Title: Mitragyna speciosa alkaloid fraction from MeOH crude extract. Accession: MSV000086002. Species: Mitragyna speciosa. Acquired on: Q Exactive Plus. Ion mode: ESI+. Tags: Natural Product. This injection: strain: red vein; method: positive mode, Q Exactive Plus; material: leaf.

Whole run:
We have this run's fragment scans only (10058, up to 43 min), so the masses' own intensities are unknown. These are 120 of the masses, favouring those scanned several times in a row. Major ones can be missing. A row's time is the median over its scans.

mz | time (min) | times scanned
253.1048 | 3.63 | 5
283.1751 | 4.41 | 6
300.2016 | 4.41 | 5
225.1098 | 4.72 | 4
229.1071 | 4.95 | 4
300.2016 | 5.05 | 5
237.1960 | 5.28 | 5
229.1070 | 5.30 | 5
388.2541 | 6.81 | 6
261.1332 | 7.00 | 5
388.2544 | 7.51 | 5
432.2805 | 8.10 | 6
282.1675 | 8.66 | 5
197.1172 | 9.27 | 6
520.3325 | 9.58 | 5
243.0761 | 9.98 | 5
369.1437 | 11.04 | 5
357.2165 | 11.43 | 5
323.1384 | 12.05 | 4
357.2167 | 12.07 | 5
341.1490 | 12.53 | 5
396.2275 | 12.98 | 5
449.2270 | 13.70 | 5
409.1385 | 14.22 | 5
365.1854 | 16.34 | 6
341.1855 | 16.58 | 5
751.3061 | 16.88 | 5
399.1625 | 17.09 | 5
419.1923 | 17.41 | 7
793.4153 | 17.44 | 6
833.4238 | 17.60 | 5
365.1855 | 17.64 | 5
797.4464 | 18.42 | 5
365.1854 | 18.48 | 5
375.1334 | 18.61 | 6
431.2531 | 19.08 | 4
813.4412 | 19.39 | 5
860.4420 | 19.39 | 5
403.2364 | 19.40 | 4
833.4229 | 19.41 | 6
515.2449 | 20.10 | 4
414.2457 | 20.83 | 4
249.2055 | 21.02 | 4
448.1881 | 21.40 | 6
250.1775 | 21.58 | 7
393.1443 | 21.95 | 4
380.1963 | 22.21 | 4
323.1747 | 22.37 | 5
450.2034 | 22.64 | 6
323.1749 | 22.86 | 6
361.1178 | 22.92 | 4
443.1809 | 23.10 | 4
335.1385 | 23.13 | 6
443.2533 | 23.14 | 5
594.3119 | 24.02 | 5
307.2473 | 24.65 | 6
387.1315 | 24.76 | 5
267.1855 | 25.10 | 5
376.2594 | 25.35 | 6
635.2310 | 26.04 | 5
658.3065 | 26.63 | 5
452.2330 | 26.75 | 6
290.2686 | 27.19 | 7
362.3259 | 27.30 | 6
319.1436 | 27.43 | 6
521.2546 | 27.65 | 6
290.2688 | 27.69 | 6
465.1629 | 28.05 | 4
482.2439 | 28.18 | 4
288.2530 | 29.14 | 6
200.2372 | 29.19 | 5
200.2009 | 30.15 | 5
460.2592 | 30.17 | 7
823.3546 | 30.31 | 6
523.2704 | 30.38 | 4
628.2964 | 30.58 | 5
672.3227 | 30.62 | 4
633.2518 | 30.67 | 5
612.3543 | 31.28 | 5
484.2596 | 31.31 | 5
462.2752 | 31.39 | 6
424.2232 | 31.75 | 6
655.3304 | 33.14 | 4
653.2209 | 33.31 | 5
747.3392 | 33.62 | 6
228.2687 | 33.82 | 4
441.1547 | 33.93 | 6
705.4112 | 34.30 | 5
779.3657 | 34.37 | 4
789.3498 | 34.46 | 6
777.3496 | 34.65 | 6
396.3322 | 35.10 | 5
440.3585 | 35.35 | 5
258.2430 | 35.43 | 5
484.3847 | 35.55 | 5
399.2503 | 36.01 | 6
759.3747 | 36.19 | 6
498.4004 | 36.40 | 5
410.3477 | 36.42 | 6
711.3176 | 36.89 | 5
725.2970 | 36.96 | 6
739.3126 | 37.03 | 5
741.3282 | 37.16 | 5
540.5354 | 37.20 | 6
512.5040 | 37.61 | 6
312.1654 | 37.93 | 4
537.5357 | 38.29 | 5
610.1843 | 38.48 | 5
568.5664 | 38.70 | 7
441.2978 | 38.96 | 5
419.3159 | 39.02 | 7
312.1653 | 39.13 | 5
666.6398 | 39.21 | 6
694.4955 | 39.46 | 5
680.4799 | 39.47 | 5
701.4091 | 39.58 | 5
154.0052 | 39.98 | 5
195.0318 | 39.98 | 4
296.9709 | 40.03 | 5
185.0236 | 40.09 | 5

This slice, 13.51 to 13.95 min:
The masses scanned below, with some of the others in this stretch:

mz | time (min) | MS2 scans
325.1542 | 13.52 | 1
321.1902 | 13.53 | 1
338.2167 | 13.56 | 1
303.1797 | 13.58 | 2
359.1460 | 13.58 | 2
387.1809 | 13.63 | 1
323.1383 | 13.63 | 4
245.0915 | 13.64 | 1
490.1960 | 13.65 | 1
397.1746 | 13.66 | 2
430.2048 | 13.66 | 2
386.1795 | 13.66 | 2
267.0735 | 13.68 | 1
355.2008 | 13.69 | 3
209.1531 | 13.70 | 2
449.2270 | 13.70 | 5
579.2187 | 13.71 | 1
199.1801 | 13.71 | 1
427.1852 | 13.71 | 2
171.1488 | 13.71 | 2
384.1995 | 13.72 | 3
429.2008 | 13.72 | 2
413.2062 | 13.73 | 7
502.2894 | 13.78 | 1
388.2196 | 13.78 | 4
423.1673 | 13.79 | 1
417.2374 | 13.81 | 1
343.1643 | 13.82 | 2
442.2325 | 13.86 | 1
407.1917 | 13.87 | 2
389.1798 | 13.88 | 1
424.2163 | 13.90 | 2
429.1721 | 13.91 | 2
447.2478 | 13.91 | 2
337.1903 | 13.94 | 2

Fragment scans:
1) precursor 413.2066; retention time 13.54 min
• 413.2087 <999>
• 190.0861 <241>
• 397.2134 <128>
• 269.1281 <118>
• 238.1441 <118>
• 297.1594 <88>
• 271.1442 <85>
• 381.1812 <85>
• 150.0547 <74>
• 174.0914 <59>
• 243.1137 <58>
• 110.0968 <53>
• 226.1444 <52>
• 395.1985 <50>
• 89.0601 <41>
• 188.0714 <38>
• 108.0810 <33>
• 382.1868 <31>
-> C23H29N2O5+; most likely C23H28N2O5 as [M+H]+. No structure assigned. Confidence 0.90.
Peak formulas, by exact mass:
413.2087 precursor
395.1985 C23H27N2O4+ (H2O lost)
381.1812 C22H25N2O4+ (CH4O lost)
297.1594 C18H21N2O2+ (C5H8O3 lost)
271.1442 C16H19N2O2+ (C7H10O3 lost)
269.1281 C16H17N2O2+ (C7H12O3 lost)
243.1137 C14H15N2O2+ (C9H14O3 lost)
238.1441 C13H20NO3+ (C10H9NO2 lost)
226.1444 C12H20NO3+ (C11H9NO2 lost)
190.0861 C11H12NO2+
188.0714 C11H10NO2+
174.0914 C11H12NO+
150.0547 C8H8NO2+
110.0968 C7H12N+
108.0810 C7H10N+

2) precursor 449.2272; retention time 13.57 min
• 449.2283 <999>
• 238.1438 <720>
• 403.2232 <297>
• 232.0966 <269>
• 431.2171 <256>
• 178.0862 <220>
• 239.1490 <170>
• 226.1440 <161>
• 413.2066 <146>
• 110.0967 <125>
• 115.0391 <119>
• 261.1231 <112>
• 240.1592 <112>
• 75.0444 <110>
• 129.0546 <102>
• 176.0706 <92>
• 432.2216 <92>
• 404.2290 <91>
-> C23H33N2O7+; most likely C23H32N2O7 as [M+H]+. No structure assigned. Confidence 0.97.
Peak formulas, by exact mass:
449.2283 precursor
431.2171 C23H31N2O6+ (H2O lost)
413.2066 C23H29N2O5+ (2 H2O lost)
403.2232 C22H31N2O5+ (CH2O2 lost)
261.1231 C14H17N2O3+ (C9H16O4 lost)
240.1592 C13H22NO3+
238.1438 C13H20NO3+
232.0966 C13H14NO3+
226.1440 C12H20NO3+
178.0862 C10H12NO2+
176.0706 C10H10NO2+
129.0546 C6H9O3+
115.0391 C5H7O3+
110.0967 C7H12N+
75.0444 C3H7O2+

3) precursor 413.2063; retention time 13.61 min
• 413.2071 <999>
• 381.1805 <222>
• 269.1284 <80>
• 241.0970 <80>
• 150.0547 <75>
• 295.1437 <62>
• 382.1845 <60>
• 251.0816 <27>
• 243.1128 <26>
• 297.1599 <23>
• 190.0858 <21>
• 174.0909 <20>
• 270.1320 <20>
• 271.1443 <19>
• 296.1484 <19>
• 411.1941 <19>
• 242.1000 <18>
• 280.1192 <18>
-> C23H29N2O5+; most likely C23H28N2O5 as [M+H]+. No structure assigned. Confidence 0.95.
Peak formulas, by exact mass:
413.2071 precursor
381.1805 C22H25N2O4+ (CH4O lost)
297.1599 C18H21N2O2+ (C5H8O3 lost)
295.1437 C18H19N2O2+ (C5H10O3 lost)
280.1192 C14H18NO5+ (C9H11N lost)
271.1443 C16H19N2O2+ (C7H10O3 lost)
269.1284 C16H17N2O2+ (C7H12O3 lost)
251.0816 C15H11N2O2+ (C8H18O3 lost)
243.1128 C14H15N2O2+ (C9H14O3 lost)
241.0970 C14H13N2O2+ (C9H16O3 lost)
190.0858 C11H12NO2+
174.0909 C11H12NO+
150.0547 C8H8NO2+

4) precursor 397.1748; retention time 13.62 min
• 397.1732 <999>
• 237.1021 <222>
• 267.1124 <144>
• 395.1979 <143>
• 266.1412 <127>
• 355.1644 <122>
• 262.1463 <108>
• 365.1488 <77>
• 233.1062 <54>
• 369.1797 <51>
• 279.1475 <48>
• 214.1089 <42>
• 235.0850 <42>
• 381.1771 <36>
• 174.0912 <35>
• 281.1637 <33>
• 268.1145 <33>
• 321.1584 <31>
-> Mass differences fit CO to 369.1797, CH4O to 365.1488, C2H2O to 355.1644. No confident formula. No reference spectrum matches.

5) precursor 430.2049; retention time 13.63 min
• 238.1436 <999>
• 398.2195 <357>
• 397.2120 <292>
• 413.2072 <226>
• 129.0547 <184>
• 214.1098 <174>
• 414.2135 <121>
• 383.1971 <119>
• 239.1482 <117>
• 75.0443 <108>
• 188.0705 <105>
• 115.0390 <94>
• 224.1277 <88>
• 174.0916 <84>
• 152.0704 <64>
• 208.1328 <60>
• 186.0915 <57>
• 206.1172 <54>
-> C23H29N2O6+; most likely C23H28N2O6 as [M+H]+. No structure assigned. What was isolated is the M+1 isotope of that ion. Confidence 0.74.

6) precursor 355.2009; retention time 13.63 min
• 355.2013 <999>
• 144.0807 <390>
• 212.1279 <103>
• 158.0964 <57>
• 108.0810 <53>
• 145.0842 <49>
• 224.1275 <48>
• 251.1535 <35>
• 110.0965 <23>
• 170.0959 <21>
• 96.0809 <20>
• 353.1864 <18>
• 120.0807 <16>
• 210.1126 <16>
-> Ion formula C21H27N2O3+; adduct and structure open. Confidence 1.00. Class: Corynanthean-type alkaloids.
Peak formulas, by exact mass:
355.2013 precursor
251.1535 C17H19N2+ (C4H8O3 lost)
224.1275 C12H18NO3+ (C9H9N lost)
212.1279 C11H18NO3+ (C10H9N lost)
210.1126 C11H16NO3+ (C10H11N lost)
170.0959 C12H12N+ (C9H15NO3 lost)
158.0964 C11H12N+ (C10H15NO3 lost)
144.0807 C10H10N+
120.0807 C8H10N+
110.0965 C7H12N+
108.0810 C7H10N+
96.0809 C6H10N+

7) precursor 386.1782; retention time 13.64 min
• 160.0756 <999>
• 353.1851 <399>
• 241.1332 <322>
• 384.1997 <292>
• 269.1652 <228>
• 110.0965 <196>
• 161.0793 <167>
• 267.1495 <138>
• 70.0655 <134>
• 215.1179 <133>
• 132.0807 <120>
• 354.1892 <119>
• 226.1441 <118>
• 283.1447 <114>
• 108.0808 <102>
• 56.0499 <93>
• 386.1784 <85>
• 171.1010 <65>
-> By mass alone: 132.0807 C9H10N+, 110.0965 C7H12N+, 108.0808 C7H10N+, 70.0655 C4H8N+, 56.0499 C3H6N+. No confident formula. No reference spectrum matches.

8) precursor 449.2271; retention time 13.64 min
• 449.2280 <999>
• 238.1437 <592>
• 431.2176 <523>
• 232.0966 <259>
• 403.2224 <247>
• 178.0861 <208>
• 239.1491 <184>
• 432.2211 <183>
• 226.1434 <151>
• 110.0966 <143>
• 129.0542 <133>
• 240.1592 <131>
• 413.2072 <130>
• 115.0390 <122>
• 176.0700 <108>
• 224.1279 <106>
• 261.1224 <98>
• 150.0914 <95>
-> C23H33N2O7+; most likely C23H32N2O7 as [M+H]+. No structure assigned. Confidence 0.97.
Peak formulas, by exact mass:
449.2280 precursor
431.2176 C23H31N2O6+ (H2O lost)
413.2072 C23H29N2O5+ (2 H2O lost)
403.2224 C22H31N2O5+ (CH2O2 lost)
261.1224 C14H17N2O3+ (C9H16O4 lost)
240.1592 C13H22NO3+
238.1437 C13H20NO3+
232.0966 C13H14NO3+
226.1434 C12H20NO3+
224.1279 C12H18NO3+
178.0861 C10H12NO2+
176.0700 C10H10NO2+
150.0914 C9H12NO+
129.0542 C6H9O3+
115.0390 C5H7O3+
110.0966 C7H12N+

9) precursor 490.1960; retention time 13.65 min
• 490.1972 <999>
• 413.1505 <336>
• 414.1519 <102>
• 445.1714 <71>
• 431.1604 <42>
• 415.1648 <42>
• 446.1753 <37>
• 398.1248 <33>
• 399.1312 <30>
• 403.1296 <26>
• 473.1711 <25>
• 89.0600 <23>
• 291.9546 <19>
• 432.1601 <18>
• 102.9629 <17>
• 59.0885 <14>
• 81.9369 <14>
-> Mass differences fit C2H5NO2 to 415.1648. By mass alone: 89.0600 C4H9O2+. No confident formula. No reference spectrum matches.

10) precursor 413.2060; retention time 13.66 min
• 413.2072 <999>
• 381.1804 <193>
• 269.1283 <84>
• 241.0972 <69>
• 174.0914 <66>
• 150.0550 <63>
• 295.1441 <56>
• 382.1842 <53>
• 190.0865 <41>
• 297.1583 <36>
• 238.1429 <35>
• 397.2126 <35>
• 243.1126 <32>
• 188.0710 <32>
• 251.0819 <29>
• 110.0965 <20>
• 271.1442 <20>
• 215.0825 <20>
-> C23H29N2O5+; most likely C23H28N2O5 as [M+H]+. No structure assigned. Confidence 0.95.
Peak formulas, by exact mass:
413.2072 precursor
381.1804 C22H25N2O4+ (CH4O lost)
297.1583 C18H21N2O2+ (C5H8O3 lost)
295.1441 C18H19N2O2+ (C5H10O3 lost)
271.1442 C16H19N2O2+ (C7H10O3 lost)
269.1283 C16H17N2O2+ (C7H12O3 lost)
251.0819 C15H11N2O2+ (C8H18O3 lost)
243.1126 C14H15N2O2+ (C9H14O3 lost)
241.0972 C14H13N2O2+ (C9H16O3 lost)
238.1429 C13H20NO3+ (C10H9NO2 lost)
215.0825 C12H11N2O2+ (C11H18O3 lost)
190.0865 C11H12NO2+
188.0710 C11H10NO2+
174.0914 C11H12NO+
150.0550 C8H8NO2+
110.0965 C7H12N+

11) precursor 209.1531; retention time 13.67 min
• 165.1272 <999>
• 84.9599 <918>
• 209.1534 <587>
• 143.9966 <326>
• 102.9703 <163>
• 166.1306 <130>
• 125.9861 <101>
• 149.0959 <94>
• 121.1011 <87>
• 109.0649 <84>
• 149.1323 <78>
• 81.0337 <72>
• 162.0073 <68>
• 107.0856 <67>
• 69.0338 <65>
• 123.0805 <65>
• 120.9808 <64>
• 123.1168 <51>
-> Ion formula C13H21O2+; adduct and structure open. Some main peaks are unassigned, so the spectrum may be mixed.

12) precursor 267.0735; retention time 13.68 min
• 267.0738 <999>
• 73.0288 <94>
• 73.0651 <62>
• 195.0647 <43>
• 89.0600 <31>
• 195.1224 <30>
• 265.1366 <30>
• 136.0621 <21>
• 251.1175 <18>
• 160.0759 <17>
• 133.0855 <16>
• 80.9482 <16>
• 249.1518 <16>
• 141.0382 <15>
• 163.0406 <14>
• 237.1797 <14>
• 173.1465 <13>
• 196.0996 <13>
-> Tentative composition C13H12N2NaO3+. Another ion of the same compound would help confirm this.

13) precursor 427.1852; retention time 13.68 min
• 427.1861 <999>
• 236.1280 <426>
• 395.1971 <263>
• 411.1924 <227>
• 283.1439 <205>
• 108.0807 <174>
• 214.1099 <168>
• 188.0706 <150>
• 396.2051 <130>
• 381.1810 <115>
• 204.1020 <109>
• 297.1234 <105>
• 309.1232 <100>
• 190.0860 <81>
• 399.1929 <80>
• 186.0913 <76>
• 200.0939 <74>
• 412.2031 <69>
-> Mass differences fit CH2O2 to 381.1810. Candidate ion formulas, none certain: C23H27N2O6+ 0.68. If right, neutral C23H26N2O6, [M+H]+. If C23H27N2O6+: fragments: 399.1929 C22H27N2O5+, 381.1810 C22H25N2O4+, 309.1232 C18H17N2O3+, 297.1234 C17H17N2O3+, 283.1439 C17H19N2O2+, 236.1280 C13H18NO3+, 204.1020 C12H14NO2+, 190.0860 C11H12NO2+, 188.0706 C11H10NO2+, 186.0913 C12H12NO+, 108.0807 C7H10N+. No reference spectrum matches.

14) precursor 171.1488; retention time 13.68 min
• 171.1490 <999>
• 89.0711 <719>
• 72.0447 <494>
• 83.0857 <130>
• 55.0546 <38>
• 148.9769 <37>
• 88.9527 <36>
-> C9H19N2O+; most likely C9H18N2O as [M+H]+. No structure assigned. Confidence 0.89.
Chance of each structure for C9H18N2O [M+H]+:
3-Cyclohexyl-1,1-dimethylurea, CN(C)C(=O)NC1CCCCC1: 0.14
other: 0.86
Peak formulas, by exact mass:
171.1490 precursor
89.0711 C3H9N2O+ (C6H10 lost)
83.0857 C6H11+ (C3H8N2O lost)
72.0447 C3H6NO+ (C6H13N lost)
55.0546 C4H7+ (C5H12N2O lost)

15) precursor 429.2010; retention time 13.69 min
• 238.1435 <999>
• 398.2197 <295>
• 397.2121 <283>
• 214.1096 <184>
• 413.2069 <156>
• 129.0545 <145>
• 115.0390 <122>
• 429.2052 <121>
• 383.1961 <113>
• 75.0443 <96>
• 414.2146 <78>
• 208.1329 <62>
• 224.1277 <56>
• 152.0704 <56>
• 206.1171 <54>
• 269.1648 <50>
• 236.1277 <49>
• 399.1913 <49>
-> C23H29N2O6+; most likely C23H28N2O6 as [M+H]+. No structure assigned. Confidence 0.87.
Peak formulas, by exact mass:
429.2052 precursor
399.1913 C22H27N2O5+ (CH2O lost)
383.1961 C22H27N2O4+ (CH2O2 lost)
269.1648 C17H21N2O+ (C6H8O5 lost)
238.1435 C13H20NO3+ (C10H9NO3 lost)
236.1277 C13H18NO3+ (C10H11NO3 lost)
224.1277 C12H18NO3+
214.1096 C13H14N2O+•
208.1329 C12H18NO2+
206.1171 C12H16NO2+
152.0704 C8H10NO2+
129.0545 C6H9O3+
115.0390 C5H7O3+
75.0443 C3H7O2+

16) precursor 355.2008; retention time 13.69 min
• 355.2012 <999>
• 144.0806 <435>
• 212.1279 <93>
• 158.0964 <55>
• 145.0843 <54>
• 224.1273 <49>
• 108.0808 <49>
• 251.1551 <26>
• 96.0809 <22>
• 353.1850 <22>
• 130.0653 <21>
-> Ion formula C21H27N2O3+; adduct and structure open. Confidence 1.00. Class: Corynanthean-type alkaloids.
Peak formulas, by exact mass:
355.2012 precursor
251.1551 C17H19N2+ (C4H8O3 lost)
224.1273 C12H18NO3+ (C9H9N lost)
212.1279 C11H18NO3+ (C10H9N lost)
158.0964 C11H12N+ (C10H15NO3 lost)
144.0806 C10H10N+
130.0653 C9H8N+
108.0808 C7H10N+
96.0809 C6H10N+

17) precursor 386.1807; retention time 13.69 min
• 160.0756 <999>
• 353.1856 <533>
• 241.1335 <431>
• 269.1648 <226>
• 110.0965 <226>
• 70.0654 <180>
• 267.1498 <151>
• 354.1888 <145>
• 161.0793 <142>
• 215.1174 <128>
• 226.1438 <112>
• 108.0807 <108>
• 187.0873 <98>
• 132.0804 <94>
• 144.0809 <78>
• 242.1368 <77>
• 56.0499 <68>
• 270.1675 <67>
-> By mass alone: 144.0809 C10H10N+, 132.0804 C9H10N+, 110.0965 C7H12N+, 108.0807 C7H10N+, 70.0654 C4H8N+, 56.0499 C3H6N+. Possible markers: 70.0654 (proline immonium). No confident formula. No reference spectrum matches.

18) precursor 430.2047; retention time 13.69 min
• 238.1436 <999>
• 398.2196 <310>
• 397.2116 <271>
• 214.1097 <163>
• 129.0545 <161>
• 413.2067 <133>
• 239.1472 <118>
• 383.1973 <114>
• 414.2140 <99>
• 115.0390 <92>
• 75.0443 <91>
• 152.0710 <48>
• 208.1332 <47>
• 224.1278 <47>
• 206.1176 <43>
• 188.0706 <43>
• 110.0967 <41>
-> C23H29N2O6+; most likely C23H28N2O6 as [M+H]+. No structure assigned. What was isolated is the M+1 isotope of that ion. Confidence 0.76.

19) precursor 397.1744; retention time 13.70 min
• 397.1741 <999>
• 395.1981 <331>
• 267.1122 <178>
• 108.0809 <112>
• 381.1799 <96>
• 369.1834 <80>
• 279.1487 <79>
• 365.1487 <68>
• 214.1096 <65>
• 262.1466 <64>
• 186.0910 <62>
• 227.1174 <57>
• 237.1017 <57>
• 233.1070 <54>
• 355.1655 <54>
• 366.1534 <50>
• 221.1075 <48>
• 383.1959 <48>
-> C22H25N2O5+; most likely C22H24N2O5 as [M+H]+. No structure assigned. This scan alone may not settle the call. Confidence 0.72.
Peak formulas, by exact mass:
397.1741 precursor
365.1487 C21H21N2O4+ (CH4O lost)
355.1655 C20H23N2O4+ (C2H2O lost)
279.1487 C18H19N2O+ (C4H6O4 lost)
267.1122 C16H15N2O2+ (C6H10O3 lost)
262.1466 C18H18N2+•
237.1017 C15H13N2O+ (C7H12O4 lost)
233.1070 C16H13N2+ (C6H12O5 lost)
227.1174 C14H15N2O+ (C8H10O4 lost)
221.1075 C15H13N2+ (C7H12O5 lost)
214.1096 C13H14N2O+•
186.0910 C12H12NO+
108.0809 C7H10N+

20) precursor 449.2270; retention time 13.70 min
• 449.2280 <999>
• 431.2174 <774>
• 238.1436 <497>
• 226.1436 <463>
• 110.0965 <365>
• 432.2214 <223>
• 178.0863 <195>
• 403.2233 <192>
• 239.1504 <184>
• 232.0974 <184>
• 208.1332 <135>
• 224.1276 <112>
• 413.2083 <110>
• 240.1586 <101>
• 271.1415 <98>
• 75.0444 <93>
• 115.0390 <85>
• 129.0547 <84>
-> C23H33N2O7+; most likely C23H32N2O7 as [M+H]+. No structure assigned. Confidence 0.97.
Peak formulas, by exact mass:
449.2280 precursor
431.2174 C23H31N2O6+ (H2O lost)
413.2083 C23H29N2O5+ (2 H2O lost)
403.2233 C22H31N2O5+ (CH2O2 lost)
271.1415 C13H21NO5+•
240.1586 C13H22NO3+
239.1504 C10H23O6+
238.1436 C13H20NO3+
232.0974 C13H14NO3+
226.1436 C12H20NO3+
224.1276 C12H18NO3+
208.1332 C12H18NO2+
178.0863 C10H12NO2+
129.0547 C6H9O3+
115.0390 C5H7O3+
110.0965 C7H12N+
75.0444 C3H7O2+

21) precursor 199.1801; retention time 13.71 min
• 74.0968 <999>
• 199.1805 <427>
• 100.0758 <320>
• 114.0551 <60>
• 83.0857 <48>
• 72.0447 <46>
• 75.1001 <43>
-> C11H23N2O+; most likely C11H22N2O as [M+H]+. No structure assigned. Confidence 0.95. Class: Organic carbonic acids and derivatives.
Chance of each structure for C11H22N2O [M+H]+:
3-cyclohexyl-1,1-diethylurea, CCN(CC)C(=O)NC1CCCCC1: 0.20
other: 0.80
Peak formulas, by exact mass:
199.1805 precursor
100.0758 C5H10NO+ (C6H13N lost)
83.0857 C6H11+ (C5H12N2O lost)
74.0968 C4H12N+ (C7H11NO lost)
72.0447 C3H6NO+ (C8H17N lost)

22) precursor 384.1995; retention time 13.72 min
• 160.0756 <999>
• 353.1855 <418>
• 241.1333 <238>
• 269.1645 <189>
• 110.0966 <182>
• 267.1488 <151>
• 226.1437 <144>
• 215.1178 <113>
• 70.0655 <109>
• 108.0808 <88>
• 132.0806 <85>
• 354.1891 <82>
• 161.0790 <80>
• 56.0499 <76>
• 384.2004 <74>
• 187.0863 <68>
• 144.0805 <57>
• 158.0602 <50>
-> C22H27N2O4+; most likely C22H26N2O4 as [M+H]+. No structure assigned. What was isolated is the M+1 isotope of that ion. Confidence 0.89.

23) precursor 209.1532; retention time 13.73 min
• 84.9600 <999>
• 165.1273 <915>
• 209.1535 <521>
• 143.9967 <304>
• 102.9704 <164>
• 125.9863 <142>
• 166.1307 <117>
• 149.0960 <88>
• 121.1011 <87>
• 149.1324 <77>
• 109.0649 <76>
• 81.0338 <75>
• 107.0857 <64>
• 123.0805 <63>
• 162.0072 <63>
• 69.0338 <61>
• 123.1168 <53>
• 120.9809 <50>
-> Ion formula C13H21O2+; adduct and structure open. Some main peaks are unassigned, so the spectrum may be mixed.

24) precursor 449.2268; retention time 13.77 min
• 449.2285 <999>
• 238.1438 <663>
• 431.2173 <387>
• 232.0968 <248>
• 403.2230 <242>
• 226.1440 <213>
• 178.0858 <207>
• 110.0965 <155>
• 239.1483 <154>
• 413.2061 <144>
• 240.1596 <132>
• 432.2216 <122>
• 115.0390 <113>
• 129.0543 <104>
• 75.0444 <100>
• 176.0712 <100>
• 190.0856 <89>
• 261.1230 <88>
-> C23H33N2O7+; most likely C23H32N2O7 as [M+H]+. No structure assigned. Confidence 0.97.
Peak formulas, by exact mass:
449.2285 precursor
431.2173 C23H31N2O6+ (H2O lost)
413.2061 C23H29N2O5+ (2 H2O lost)
403.2230 C22H31N2O5+ (CH2O2 lost)
261.1230 C14H17N2O3+ (C9H16O4 lost)
240.1596 C13H22NO3+
238.1438 C13H20NO3+
232.0968 C13H14NO3+
226.1440 C12H20NO3+
190.0856 C11H12NO2+
178.0858 C10H12NO2+
176.0712 C10H10NO2+
129.0543 C6H9O3+
115.0390 C5H7O3+
110.0965 C7H12N+
75.0444 C3H7O2+

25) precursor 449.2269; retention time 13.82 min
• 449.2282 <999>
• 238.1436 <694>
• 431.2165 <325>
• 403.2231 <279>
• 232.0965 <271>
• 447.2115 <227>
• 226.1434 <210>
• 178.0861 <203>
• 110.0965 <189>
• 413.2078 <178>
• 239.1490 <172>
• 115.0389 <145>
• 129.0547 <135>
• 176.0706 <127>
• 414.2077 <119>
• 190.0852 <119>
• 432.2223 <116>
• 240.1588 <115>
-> C23H33N2O7+; most likely C23H32N2O7 as [M+H]+. No structure assigned. Confidence 0.97.
Peak formulas, by exact mass:
449.2282 precursor
431.2165 C23H31N2O6+ (H2O lost)
413.2078 C23H29N2O5+ (2 H2O lost)
403.2231 C22H31N2O5+ (CH2O2 lost)
240.1588 C13H22NO3+
238.1436 C13H20NO3+
232.0965 C13H14NO3+
226.1434 C12H20NO3+
178.0861 C10H12NO2+
176.0706 C10H10NO2+
129.0547 C6H9O3+
115.0389 C5H7O3+
110.0965 C7H12N+

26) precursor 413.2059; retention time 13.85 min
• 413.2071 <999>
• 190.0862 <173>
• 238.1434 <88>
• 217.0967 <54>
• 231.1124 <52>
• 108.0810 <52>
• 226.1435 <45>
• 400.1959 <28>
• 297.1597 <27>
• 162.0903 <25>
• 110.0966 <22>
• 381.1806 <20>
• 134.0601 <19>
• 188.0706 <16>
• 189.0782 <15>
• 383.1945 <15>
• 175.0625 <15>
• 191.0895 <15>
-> Ion formula C23H29N2O5+; adduct and structure open. Confidence 1.00.
Peak formulas, by exact mass:
413.2071 precursor
383.1945 C22H27N2O4+ (CH2O lost)
381.1806 C22H25N2O4+ (CH4O lost)
297.1597 C18H21N2O2+ (C5H8O3 lost)
238.1434 C13H20NO3+ (C10H9NO2 lost)
231.1124 C13H15N2O2+ (C10H14O3 lost)
226.1435 C12H20NO3+ (C11H9NO2 lost)
217.0967 C12H13N2O2+ (C11H16O3 lost)
190.0862 C11H12NO2+
188.0706 C11H10NO2+
134.0601 C8H8NO+
110.0966 C7H12N+
108.0810 C7H10N+

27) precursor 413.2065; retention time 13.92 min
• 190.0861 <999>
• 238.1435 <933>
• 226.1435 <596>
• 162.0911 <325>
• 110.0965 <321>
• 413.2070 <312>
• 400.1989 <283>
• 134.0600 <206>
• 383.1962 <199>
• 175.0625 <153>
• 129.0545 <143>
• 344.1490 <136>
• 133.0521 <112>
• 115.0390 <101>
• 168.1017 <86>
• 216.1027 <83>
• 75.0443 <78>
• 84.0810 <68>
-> C23H29N2O5+; most likely C23H28N2O5 as [M+H]+. No structure assigned. Confidence 0.97.
Peak formulas, by exact mass:
413.2070 precursor
400.1989 C22H28N2O5+•
383.1962 C22H27N2O4+ (CH2O lost)
344.1490 C19H22NO5+ (C4H7N lost)
238.1435 C13H20NO3+ (C10H9NO2 lost)
226.1435 C12H20NO3+ (C11H9NO2 lost)
216.1027 C13H14NO2+ (C10H15NO3 lost)
190.0861 C11H12NO2+
175.0625 C10H9NO2+•
168.1017 C9H14NO2+
162.0911 C10H12NO+
134.0600 C8H8NO+
133.0521 C8H7NO+•
129.0545 C6H9O3+
115.0390 C5H7O3+
110.0965 C7H12N+
84.0810 C5H10N+
75.0443 C3H7O2+

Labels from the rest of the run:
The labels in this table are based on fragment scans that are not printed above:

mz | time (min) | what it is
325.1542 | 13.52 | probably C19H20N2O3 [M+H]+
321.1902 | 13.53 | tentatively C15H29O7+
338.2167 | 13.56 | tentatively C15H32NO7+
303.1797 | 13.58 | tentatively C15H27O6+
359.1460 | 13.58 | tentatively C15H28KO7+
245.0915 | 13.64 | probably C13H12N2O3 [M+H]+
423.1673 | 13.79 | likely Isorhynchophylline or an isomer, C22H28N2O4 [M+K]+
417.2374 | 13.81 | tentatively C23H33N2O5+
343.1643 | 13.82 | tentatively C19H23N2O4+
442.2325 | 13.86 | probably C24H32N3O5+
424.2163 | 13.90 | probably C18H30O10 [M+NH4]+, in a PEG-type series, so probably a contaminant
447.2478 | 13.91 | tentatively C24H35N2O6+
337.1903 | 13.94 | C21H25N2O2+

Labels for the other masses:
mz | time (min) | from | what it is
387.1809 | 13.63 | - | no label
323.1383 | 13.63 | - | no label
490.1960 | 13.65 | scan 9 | no label
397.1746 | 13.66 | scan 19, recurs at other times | probably C22H24N2O5 [M+H]+ (perhaps background, or a peak's tail)
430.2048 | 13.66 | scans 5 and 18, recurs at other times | perhaps an isotope peak of C23H29N2O6+ (perhaps background, or a peak's tail)
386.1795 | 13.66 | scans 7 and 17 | no label
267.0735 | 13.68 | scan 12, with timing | probably [M+Na]+ of the molecule that gives 245.0915 (C13H12N2O3)
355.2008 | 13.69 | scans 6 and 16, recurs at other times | C21H27N2O3+ (perhaps background, or a peak's tail)
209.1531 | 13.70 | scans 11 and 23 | probably C13H21O2+ (the spectrum may be mixed)
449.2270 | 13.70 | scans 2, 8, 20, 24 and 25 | probably C23H32N2O7 [M+H]+
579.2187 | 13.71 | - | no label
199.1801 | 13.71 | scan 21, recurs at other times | probably C11H22N2O [M+H]+ (perhaps background, or a peak's tail)
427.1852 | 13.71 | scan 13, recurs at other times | no label (perhaps background, or a peak's tail)
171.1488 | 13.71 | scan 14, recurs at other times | probably C9H18N2O [M+H]+ (perhaps background, or a peak's tail)
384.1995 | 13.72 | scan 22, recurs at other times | perhaps an isotope peak of C22H27N2O4+ (perhaps background, or a peak's tail)
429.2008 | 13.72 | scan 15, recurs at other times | probably C23H28N2O6 [M+H]+ (perhaps background, or a peak's tail)
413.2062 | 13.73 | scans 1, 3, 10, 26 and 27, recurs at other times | probably C23H28N2O5 [M+H]+ (perhaps background, or a peak's tail)
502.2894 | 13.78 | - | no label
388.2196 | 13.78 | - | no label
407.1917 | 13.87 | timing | probably [M+H]+ of the molecule that gives 424.2163 (C18H30O10), in a PEG-type series, so probably a contaminant
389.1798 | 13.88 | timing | probably [M+H-H2O]+ of the molecule that gives 424.2163 (C18H30O10), in a PEG-type series, so probably a contaminant
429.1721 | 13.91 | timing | probably [M+Na]+ of the molecule that gives 424.2163 (C18H30O10), in a PEG-type series, so probably a contaminant

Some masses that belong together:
- At 13.64 min, 2 masses probably come from one molecule, C13H12N2O3: 245.0915 [M+H]+ and 267.0735 [M+Na]+.
- At 13.90 min, 4 masses probably come from one molecule, C18H30O10, in a PEG-type series, so probably a contaminant: 424.2163 [M+NH4]+, 407.1917 [M+H]+, 429.1721 [M+Na]+ and 389.1798 [M+H-H2O]+.